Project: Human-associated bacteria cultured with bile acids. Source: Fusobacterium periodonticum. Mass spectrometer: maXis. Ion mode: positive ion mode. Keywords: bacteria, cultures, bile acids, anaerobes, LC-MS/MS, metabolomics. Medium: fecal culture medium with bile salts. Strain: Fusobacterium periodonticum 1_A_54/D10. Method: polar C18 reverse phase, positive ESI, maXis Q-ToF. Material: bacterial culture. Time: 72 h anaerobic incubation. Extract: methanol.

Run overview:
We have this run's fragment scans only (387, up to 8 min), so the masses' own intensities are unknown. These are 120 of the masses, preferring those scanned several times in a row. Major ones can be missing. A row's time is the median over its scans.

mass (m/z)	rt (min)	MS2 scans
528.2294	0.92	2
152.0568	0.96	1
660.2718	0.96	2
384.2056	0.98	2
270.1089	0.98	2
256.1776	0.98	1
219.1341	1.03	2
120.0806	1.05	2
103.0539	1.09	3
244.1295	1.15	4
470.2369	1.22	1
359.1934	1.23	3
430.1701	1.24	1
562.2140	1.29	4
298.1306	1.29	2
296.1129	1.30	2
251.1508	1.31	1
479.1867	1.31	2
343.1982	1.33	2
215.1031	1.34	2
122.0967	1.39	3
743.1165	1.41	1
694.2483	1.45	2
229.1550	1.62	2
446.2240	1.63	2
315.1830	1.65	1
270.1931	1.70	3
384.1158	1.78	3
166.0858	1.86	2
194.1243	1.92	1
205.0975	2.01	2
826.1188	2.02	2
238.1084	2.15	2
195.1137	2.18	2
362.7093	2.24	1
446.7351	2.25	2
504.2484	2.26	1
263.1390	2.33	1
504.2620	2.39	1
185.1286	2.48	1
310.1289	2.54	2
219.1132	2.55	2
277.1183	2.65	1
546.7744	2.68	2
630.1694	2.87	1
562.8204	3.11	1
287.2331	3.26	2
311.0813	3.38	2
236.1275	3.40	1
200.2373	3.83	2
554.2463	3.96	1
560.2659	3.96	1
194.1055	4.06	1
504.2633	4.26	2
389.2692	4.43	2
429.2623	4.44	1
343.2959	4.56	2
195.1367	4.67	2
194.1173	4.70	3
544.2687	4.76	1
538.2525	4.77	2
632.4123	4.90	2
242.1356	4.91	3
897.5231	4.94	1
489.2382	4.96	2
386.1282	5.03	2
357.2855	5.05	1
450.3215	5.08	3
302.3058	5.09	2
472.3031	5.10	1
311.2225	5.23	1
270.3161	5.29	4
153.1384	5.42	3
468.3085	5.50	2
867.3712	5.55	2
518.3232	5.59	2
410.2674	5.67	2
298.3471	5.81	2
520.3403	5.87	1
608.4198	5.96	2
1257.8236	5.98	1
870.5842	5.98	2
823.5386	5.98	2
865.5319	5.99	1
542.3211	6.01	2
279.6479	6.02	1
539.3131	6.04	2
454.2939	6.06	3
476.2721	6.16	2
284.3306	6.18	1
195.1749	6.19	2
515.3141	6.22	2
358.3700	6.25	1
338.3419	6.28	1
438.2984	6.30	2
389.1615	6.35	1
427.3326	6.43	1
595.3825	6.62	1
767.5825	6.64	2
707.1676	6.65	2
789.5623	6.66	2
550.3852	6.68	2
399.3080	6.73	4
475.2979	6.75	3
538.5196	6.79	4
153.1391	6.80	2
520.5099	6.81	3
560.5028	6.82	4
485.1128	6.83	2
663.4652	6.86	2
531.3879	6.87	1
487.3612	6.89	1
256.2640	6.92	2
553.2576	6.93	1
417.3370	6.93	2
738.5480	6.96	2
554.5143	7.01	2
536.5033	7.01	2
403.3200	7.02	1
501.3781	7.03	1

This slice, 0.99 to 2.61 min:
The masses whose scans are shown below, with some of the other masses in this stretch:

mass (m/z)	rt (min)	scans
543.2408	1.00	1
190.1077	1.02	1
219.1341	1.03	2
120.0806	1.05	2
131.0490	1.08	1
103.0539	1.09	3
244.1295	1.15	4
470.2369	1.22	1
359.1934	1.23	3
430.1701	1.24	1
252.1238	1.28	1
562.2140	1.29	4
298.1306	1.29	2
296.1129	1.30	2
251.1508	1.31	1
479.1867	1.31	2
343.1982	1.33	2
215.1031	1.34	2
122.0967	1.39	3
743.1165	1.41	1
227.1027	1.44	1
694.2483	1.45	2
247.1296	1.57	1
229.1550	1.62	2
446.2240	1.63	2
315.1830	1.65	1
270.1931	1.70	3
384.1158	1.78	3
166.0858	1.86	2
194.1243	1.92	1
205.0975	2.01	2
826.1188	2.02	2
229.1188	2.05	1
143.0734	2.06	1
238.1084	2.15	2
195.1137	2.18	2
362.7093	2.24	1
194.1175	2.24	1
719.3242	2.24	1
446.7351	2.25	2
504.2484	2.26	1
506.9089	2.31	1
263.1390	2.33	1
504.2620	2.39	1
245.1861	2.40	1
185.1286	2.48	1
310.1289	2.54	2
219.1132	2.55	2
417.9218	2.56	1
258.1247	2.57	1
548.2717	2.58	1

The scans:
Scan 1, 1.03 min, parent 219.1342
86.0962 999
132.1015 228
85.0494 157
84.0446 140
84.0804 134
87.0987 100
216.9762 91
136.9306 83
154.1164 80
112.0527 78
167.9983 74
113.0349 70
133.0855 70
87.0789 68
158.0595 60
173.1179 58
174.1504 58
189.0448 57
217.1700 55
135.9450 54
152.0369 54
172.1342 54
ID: Likely formula C9H18N2O4 ([M+H]+, ion C9H19N2O4+). Class: Carboxylic acids and derivatives.
Fragment ions:
  84.0446 C4H6NO+
  84.0804 C5H10N+
  86.0962 C5H12N+
  113.0349 C4H5N2O2+
  132.1015 C6H14NO2+
  133.0855 C6H13O3+

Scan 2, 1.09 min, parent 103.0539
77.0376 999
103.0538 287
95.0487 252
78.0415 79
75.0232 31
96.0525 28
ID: Ion formula C8H7+; adduct and structure open.
Fragment ions:
  77.0376 C6H5+
  103.0538 precursor

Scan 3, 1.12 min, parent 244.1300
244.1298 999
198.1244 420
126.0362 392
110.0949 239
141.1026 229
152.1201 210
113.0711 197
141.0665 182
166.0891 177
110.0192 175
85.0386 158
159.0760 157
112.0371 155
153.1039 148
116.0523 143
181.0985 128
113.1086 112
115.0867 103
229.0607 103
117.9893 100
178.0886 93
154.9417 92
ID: Ion formula C10H18N3O4+; adduct and structure open. This scan alone may not settle the call.

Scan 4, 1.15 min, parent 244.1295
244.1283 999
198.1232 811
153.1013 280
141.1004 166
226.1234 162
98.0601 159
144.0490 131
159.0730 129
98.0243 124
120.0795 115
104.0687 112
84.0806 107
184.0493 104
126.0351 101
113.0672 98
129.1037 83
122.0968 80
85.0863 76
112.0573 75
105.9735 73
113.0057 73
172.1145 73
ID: Likely formula C10H17N3O4 ([M+H]+, ion C10H18N3O4+). Class: Carboxylic acids and derivatives.
Chance of each structure for C10H17N3O4 [M+H]+:
  O=CNCC(=O)NC(CO)CC1CCNC1=O: 4%
  CC1C(=O)NCCN1C(=O)NC(C)(C)C(=O)O: 4%
  2-amino-3-(2,3-dioxo-4-propylpiperazin-1-yl)propanoic acid, CCCN1CCN(CC(N)C(=O)O)C(=O)C1=O: 4%
  other: 88%
Fragment ions:
  84.0806 C5H10N+
  98.0243 C4H4NO2+
  98.0601 C5H8NO+
  122.0968 C8H12N+
  153.1013 C8H13N2O+
  198.1232 C9H16N3O2+
  244.1283 precursor

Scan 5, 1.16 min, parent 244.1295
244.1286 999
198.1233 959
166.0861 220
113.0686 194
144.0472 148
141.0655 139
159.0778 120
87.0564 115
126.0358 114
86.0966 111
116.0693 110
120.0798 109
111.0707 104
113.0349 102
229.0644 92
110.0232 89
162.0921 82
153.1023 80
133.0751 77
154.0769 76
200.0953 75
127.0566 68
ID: Best ion formula, uncertain: C10H18N3O4+.
Fragment ions:
  86.0966 C5H12N+
  110.0232 C5H4NO2+
  113.0349 C4H5N2O2+
  120.0798 C8H10N+
  133.0751 C8H9N2+
  141.0655 C6H9N2O2+
  153.1023 C8H13N2O+
  166.0861 C9H12NO2+
  198.1233 C9H16N3O2+
  244.1286 precursor

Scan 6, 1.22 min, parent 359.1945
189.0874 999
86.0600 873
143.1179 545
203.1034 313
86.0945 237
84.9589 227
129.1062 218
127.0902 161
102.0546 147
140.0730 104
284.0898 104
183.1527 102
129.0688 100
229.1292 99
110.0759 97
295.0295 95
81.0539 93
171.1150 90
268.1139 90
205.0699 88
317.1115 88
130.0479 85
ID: Best ion formula, uncertain: C15H27N4O6+. This scan alone may not settle the call.
Chance of each structure for C15H26N4O6 [M+H]+:
  CCC(C)C(NC(=O)CNC(=O)CNC(=O)C(C)NC(C)=O)C(=O)O (in silico): 7%
  COC(=O)C(C)NC(=O)C(C)NC(=O)C(C)NC(=O)C(C)NC(C)=O: 3%
  other: 90%
Fragment ions:
  86.0600 C4H8NO+
  102.0546 C4H8NO2+
  129.0688 C10H9+
  143.1179 C7H15N2O+
  189.0874 C7H13N2O4+
  203.1034 C8H15N2O4+
  205.0699 C8H13O6+
  229.1292 C9H17N4O3+

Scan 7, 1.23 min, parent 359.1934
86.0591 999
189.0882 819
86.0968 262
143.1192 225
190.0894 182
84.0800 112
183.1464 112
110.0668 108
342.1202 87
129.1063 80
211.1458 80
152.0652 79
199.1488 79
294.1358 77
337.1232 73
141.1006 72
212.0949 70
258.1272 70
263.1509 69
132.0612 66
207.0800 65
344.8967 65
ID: Best ion formula, uncertain: C15H27N4O6+. This scan alone may not settle the call.

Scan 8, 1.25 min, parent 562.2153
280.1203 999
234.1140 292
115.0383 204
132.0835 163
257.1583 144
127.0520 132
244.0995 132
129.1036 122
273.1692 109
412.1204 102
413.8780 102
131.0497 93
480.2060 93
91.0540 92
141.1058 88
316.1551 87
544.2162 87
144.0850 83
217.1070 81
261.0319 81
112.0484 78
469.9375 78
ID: Best ion formula, uncertain: C24H36NO14+. This scan alone may not settle the call.

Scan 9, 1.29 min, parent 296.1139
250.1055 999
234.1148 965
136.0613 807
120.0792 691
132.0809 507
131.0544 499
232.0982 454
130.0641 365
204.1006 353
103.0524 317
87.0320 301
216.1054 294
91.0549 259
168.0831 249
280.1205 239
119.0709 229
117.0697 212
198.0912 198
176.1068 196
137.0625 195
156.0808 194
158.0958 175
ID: Ion formula C14H18NO6+; adduct and structure open. This scan alone may not settle the call.

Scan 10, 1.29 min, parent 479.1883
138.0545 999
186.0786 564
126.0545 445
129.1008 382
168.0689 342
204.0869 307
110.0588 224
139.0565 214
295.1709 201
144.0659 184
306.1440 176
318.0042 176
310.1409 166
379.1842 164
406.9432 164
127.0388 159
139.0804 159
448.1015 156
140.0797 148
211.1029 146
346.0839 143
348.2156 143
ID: Likely formula C19H30N2O12 ([M+H]+, ion C19H31N2O12+).
Chance of each structure:
  (NAG)(NAM)-None, CC(=O)NC1C(OC2C(CO)OC(O)C(NC(C)=O)C2OC(C)C(=O)O)OC(CO)C(O)C1O as [M+H-H2O]+: 15%
  (NAG)(anNAM)-None, CC(=O)NC1C(OC2C3COC(O3)C(NC(C)=O)C2OC(C)C(=O)O)OC(CO)C(O)C1O as [M+H]+: 11%
  other: 74%
Fragment ions:
  126.0545 C6H8NO2+
  127.0388 C6H7O3+
  138.0545 C7H8NO2+
  144.0659 C6H10NO3+
  168.0689 C11H8N2+•
  186.0786 C11H10N2O+•
  204.0869 C8H14NO5+
  306.1440 C17H22O5+•
  310.1409 C16H22O6+•

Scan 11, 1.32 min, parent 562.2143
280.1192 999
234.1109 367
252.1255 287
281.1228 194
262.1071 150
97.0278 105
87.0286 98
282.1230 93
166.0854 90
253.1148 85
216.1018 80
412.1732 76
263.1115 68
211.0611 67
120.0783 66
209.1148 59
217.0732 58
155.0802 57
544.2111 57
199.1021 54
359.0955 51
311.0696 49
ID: Best ion formula, uncertain: C24H36NO14+. This scan alone may not settle the call.

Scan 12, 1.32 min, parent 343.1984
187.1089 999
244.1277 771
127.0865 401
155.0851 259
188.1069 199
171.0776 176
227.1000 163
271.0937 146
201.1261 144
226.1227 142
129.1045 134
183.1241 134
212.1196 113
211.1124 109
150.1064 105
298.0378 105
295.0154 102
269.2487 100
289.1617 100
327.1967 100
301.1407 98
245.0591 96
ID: Ion formula C15H27N4O5+; adduct and structure open. This scan alone may not settle the call.

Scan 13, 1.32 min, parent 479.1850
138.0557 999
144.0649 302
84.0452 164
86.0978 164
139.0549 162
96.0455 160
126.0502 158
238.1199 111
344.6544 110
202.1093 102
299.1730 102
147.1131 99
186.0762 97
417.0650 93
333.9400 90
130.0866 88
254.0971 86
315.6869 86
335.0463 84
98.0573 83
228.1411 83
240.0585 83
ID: Best ion formula, uncertain: C19H31N2O12+. This scan alone may not settle the call.
Chance of each structure:
  (NAG)(anNAM)-None, CC(=O)NC1C(OC2C3COC(O3)C(NC(C)=O)C2OC(C)C(=O)O)OC(CO)C(O)C1O as [M+H]+: 18%
  (NAG)(NAM)-None, CC(=O)NC1C(OC2C(CO)OC(O)C(NC(C)=O)C2OC(C)C(=O)O)OC(CO)C(O)C1O as [M+H-H2O]+: 3%
  other: 79%
Fragment ions:
  84.0452 C4H6NO+
  130.0866 C6H12NO2+
  138.0557 C7H8NO2+
  139.0549 C11H7+
  144.0649 C6H10NO3+
  147.1131 C6H15N2O2+
  186.0762 C8H12NO4+
  202.1093 C12H14N2O+•
  238.1199 C13H18O4+•
  299.1730 C15H25NO5+•

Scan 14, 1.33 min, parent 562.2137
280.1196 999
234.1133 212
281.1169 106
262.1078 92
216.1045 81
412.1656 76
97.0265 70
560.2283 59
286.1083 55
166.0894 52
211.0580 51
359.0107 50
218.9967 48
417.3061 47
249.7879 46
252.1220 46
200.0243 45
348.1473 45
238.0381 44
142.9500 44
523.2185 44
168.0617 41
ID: Best ion formula, uncertain: C24H36NO14+. This scan alone may not settle the call.

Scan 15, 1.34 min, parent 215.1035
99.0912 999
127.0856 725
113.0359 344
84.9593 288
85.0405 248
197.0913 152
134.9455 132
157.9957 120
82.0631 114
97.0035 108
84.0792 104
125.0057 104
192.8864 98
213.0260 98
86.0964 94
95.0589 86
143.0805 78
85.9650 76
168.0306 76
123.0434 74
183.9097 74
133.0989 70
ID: Likely formula C9H14N2O4 ([M+H]+, ion C9H15N2O4+). This scan alone may not settle the call.
Fragment ions:
  86.0964 C5H12N+
  97.0035 C3HN2O2+
  99.0912 C5H11N2+
  123.0434 C7H7O2+
  127.0856 C6H11N2O+
  143.0805 C6H11N2O2+
  197.0913 C9H13N2O3+

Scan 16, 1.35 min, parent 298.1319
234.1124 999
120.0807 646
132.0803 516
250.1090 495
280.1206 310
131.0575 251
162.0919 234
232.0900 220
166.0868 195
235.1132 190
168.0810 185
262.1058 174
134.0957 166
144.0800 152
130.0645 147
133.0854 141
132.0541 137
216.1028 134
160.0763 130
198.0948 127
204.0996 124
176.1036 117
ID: Candidate ion formulas, none certain: C14H21ClN3O2+ 0.48; C13H21N3O3P+ 0.13. Mass differences fit H2O to 280.1206. By mass alone: 166.0868 C9H12NO2+, 144.0800 C10H10N+, 134.0957 C9H12N+, 132.0803 C9H10N+, 130.0645 C9H8N+, 120.0807 C8H10N+.

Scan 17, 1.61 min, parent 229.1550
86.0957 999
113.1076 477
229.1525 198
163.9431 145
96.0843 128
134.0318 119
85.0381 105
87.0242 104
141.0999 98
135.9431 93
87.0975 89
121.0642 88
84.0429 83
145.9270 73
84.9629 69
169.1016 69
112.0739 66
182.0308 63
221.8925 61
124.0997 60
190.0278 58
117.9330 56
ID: Best ion formula, uncertain: C11H21N2O3+.
Fragment ions:
  86.0957 C5H12N+
  113.1076 C6H13N2+
  121.0642 C8H9O+
  229.1525 precursor

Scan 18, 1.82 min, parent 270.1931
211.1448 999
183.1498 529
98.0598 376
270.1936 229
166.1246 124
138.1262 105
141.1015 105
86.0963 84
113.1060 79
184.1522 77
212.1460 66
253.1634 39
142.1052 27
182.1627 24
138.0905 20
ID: Likely formula C12H23N5O2 ([M+H]+, ion C12H24N5O2+). Class: Carboxylic acids and derivatives.
Chance of each structure for C12H23N5O2 [M+H]+:
  cyclo(L-Leu-Arg), CC(C)CC1NC(=O)C(CCCNC(=N)N)NC1=O: 44%
  CCC(C)C1NC(=O)C(CCCNC(=N)N)NC1=O (in silico): 7%
  other: 49%
Fragment ions:
  86.0963 C5H12N+
  98.0598 C5H8NO+
  141.1015 C7H13N2O+
  183.1498 C10H19N2O+
  211.1448 C11H19N2O2+
  270.1936 precursor

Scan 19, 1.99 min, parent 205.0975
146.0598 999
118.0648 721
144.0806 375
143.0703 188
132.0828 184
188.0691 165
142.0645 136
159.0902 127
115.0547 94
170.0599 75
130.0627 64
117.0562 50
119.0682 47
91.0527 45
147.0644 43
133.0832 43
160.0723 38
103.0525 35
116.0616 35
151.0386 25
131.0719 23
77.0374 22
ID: Tryptophan, C11H12N2O2, [M+H]+, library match (level 2). SMILES NC(Cc1c[nH]c2ccccc12)C(=O)O Stereochemistry is not determined.
Fragment ions:
  115.0547 C9H7+
  118.0648 C8H8N+ (piece *c1c[nH]c2ccccc12)
  142.0645 C10H8N+
  144.0806 C10H10N+
  146.0598 C9H8NO+
  170.0599 C11H8NO+

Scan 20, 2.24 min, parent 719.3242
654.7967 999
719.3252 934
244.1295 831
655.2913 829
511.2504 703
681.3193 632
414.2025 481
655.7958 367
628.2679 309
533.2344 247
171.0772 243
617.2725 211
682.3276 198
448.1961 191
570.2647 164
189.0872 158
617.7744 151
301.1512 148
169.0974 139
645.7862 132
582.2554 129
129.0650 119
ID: By mass alone: 129.0650 C5H9N2O2+.

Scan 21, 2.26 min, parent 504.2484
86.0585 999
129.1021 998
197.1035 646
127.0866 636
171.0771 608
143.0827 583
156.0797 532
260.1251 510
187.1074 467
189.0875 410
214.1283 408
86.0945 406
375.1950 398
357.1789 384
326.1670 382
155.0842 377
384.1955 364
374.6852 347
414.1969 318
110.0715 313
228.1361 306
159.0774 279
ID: By mass alone: 156.0797 C11H10N+, 129.1021 C6H13N2O+, 127.0866 C6H11N2O+.

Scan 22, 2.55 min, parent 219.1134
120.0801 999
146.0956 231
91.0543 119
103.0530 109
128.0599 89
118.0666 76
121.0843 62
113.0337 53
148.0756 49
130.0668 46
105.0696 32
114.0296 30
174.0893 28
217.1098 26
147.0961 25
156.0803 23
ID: Likely formula C12H14N2O2 ([M+H]+, ion C12H15N2O2+).
Chance of each structure for C12H14N2O2 [M+H]+:
  Cyclo(L-Phe-Ala), CC1NC(=O)C(Cc2ccccc2)NC1=O: 45%
  other: 55%
Fragment ions:
  91.0543 C7H7+
  113.0337 C4H5N2O2+
  120.0801 C8H10N+
  146.0956 C10H12N+
  148.0756 C9H10NO+

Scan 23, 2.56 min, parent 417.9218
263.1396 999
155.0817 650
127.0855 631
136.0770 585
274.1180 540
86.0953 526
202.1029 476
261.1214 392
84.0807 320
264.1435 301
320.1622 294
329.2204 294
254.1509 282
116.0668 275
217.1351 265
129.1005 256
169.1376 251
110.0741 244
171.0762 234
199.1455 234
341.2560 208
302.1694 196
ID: By mass alone: 171.0762 C7H11N2O3+, 84.0807 C5H10N+.

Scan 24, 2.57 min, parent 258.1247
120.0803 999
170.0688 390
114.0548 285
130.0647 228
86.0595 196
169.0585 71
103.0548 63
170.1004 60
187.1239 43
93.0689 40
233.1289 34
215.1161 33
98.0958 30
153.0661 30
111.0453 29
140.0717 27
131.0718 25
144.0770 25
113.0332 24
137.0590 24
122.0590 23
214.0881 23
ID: By mass alone: 130.0647 C9H8N+, 120.0803 C8H10N+, 114.0548 C5H8NO2+, 103.0548 C8H7+, 86.0595 C4H8NO+.

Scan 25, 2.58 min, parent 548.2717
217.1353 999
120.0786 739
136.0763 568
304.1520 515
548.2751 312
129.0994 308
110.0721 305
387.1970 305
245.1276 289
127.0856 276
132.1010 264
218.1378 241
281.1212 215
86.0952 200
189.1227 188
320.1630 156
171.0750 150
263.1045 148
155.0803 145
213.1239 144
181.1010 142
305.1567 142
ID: By mass alone: 136.0763 C8H10NO+.

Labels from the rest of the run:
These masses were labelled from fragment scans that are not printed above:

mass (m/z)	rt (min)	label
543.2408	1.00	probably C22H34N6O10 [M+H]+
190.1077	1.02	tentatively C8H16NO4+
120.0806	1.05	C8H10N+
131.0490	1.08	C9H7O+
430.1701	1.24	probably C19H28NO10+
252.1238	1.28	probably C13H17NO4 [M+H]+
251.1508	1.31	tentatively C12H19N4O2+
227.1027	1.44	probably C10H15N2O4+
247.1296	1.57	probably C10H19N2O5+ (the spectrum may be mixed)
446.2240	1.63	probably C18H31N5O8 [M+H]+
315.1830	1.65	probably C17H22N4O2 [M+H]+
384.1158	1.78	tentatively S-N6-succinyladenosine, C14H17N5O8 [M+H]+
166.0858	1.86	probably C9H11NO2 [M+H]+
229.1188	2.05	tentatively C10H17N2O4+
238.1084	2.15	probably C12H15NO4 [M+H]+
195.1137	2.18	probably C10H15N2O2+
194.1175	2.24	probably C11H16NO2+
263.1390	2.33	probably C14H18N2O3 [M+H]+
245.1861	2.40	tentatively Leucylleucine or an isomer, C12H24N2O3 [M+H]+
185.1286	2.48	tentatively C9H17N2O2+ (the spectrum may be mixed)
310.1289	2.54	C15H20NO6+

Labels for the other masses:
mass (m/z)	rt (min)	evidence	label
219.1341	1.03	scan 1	probably C9H18N2O4 [M+H]+
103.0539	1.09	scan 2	C8H7+
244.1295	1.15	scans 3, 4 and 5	probably C10H17N3O4 [M+H]+
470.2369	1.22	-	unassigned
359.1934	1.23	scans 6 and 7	tentatively C15H27N4O6+
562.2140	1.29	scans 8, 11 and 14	tentatively C24H36NO14+
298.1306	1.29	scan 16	unassigned
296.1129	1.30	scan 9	probably C14H18NO6+
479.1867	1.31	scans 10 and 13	probably C19H30N2O12 [M+H]+
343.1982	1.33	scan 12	probably C15H27N4O5+
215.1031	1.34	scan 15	probably C9H14N2O4 [M+H]+
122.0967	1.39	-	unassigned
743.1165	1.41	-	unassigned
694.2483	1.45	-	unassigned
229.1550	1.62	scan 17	tentatively C11H21N2O3+
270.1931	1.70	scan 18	probably C12H23N5O2 [M+H]+
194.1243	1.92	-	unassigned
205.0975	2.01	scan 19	putatively Tryptophan, C11H12N2O2 [M+H]+
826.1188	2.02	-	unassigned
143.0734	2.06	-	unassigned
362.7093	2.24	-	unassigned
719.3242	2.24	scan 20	unassigned
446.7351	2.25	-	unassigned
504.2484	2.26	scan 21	unassigned
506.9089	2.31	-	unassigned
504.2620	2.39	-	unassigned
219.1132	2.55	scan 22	probably C12H14N2O2 [M+H]+
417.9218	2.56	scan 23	unassigned
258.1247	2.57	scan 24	unassigned
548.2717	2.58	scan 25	unassigned